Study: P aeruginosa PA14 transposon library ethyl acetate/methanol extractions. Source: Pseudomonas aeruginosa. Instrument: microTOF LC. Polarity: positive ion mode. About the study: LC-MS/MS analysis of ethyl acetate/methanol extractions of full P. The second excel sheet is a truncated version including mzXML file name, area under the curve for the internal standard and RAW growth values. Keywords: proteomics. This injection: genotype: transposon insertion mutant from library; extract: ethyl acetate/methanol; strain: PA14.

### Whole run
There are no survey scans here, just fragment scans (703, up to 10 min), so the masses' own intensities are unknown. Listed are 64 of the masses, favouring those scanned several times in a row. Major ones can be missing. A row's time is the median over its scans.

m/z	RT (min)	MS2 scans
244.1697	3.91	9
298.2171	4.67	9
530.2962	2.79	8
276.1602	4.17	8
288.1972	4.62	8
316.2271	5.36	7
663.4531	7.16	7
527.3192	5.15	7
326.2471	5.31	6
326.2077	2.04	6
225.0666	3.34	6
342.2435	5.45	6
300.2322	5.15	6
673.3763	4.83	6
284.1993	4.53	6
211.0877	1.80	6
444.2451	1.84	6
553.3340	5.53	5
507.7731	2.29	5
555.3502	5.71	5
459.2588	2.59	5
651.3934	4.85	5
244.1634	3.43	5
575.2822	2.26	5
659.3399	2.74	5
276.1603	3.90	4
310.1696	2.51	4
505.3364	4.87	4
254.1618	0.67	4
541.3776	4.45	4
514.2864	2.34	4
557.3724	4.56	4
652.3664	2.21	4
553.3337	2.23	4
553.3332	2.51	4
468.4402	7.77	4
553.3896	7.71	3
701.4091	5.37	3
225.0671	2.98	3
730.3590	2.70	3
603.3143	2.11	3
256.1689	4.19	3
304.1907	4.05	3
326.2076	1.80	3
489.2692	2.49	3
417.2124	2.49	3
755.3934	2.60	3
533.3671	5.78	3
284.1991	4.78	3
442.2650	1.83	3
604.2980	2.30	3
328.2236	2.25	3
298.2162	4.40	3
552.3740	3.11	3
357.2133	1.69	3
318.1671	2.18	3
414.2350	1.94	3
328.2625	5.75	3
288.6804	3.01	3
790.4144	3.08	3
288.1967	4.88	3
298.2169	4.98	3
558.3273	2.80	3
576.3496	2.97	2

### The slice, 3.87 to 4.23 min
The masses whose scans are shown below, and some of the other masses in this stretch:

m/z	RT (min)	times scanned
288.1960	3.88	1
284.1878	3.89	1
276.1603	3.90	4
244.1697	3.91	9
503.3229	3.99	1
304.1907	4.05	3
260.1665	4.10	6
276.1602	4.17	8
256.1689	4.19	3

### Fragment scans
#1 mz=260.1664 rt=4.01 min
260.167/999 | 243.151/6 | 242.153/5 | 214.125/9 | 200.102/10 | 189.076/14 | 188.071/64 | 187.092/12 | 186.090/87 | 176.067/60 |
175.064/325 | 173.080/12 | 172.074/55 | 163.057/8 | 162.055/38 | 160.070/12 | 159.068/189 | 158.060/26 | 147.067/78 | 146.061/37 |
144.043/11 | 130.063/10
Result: Probably not a sample metabolite as such: calcium adduct ion, CaC15H26N+. Estimated probability 0.70.

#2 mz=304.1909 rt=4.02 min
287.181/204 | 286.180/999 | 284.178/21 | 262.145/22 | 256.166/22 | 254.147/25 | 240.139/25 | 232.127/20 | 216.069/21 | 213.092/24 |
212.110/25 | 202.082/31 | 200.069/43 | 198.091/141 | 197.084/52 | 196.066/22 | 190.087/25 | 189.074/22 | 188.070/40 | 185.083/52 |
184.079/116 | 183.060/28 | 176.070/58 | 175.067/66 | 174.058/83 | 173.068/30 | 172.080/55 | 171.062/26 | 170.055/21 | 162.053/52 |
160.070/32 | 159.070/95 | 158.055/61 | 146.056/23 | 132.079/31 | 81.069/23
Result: Ion formula probably C18H26NO3+. A better scan would help confirm this. Estimated probability 0.73.
Peaks: 286.180 = C18H24NO2+ loss of H2O; 176.070 = C10H10NO2+

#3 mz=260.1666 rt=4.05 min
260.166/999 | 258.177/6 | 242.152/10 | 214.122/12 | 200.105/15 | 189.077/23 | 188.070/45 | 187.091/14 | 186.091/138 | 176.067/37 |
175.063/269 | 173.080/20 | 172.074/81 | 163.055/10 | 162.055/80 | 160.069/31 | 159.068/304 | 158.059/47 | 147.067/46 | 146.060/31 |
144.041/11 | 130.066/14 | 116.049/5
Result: Probably not a sample metabolite as such: calcium adduct ion, CaC15H26N+. Estimated probability 0.70.

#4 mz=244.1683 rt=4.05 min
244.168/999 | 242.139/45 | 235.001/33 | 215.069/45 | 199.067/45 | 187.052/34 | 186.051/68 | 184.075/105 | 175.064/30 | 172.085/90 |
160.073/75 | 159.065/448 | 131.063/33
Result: Ion formula probably C16H22NO+. A better scan would help confirm this.

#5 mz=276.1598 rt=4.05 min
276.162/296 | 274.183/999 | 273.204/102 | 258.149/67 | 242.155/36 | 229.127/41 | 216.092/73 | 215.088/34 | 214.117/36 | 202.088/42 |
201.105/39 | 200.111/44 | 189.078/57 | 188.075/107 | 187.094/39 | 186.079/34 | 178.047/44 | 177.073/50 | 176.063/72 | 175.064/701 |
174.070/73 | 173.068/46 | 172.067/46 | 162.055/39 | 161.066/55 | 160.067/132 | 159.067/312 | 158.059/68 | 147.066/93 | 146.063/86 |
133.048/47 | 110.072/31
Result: C16H22NO3+; most likely C16H21NO3 as [M+H]+. No structure assigned.

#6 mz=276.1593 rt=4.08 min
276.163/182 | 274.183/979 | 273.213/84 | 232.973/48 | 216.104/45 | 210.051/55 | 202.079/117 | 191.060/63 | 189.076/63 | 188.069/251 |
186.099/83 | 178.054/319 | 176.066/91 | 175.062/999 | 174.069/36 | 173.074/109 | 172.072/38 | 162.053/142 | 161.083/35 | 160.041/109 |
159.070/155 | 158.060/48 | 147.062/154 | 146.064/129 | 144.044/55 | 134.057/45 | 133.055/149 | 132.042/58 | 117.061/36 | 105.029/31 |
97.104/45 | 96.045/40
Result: C16H22NO3+; most likely C16H21NO3 as [M+H]+. No structure assigned. Much of the strong signal is not assigned to this ion.

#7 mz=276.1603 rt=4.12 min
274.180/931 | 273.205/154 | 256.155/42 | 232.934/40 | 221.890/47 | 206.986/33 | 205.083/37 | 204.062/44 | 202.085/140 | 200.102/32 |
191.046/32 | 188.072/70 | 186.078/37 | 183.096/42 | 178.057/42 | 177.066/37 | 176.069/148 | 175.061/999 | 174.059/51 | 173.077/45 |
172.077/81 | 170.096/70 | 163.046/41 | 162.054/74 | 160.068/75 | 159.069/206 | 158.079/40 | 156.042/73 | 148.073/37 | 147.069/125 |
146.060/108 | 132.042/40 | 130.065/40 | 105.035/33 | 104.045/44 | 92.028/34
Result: C16H22NO3+; most likely C16H21NO3 as [M+H]+. No structure assigned. Estimated probability 0.84. Likely class: Quinolines and derivatives. A better scan would help confirm this.
Peaks: 202.085 = C12H12NO2+ loss of C4H10O; 188.072 = C11H10NO2+ loss of C5H12O; 176.069 = C10H10NO2+; 172.077 = C11H10NO+; 170.096 = C12H12N+; 162.054 = C9H8NO2+; 146.060 = C9H8NO+
Structure candidates, most likely first: 2-heptyl-1,3-dihydroxyquinolin-4-one, CCCCCCCc1c(O)c(=O)c2ccccc2n1O as [M+H]+: 0.13; 1-hydroxy-2-(7-hydroxyheptyl)quinolin-1-ium-4-ol, OCCCCCCCc1cc(O)c2ccccc2[n+]1O as [M+H]+: 0.10; 3-hydroxy-2-(7-hydroxyheptyl)-1H-quinolin-4-one, OCCCCCCCc1nc2ccccc2c(O)c1O as [M+H]+ (in silico): 0.09; something else: 0.68

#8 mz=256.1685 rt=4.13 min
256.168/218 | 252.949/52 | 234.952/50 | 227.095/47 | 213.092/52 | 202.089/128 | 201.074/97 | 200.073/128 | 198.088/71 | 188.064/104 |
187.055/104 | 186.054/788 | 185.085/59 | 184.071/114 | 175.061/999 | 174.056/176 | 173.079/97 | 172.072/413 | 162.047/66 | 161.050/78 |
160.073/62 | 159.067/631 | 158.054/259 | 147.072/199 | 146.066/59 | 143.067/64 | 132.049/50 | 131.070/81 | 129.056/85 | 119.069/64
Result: Ion formula probably C17H22NO+. A better scan would help confirm this. Much of the strong signal is not assigned to this ion.

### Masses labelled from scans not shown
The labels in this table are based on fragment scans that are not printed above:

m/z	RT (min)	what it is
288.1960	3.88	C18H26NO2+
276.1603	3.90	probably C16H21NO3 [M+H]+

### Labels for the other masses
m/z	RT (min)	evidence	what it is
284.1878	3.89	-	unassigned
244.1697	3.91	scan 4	tentatively C16H22NO+
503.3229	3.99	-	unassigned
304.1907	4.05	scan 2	tentatively C18H26NO3+
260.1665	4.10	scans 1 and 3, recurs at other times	probably a calcium adduct ion (perhaps background, or a peak's tail)
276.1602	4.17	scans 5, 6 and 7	probably C16H21NO3 [M+H]+
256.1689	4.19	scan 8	tentatively C17H22NO+ (the spectrum may be mixed)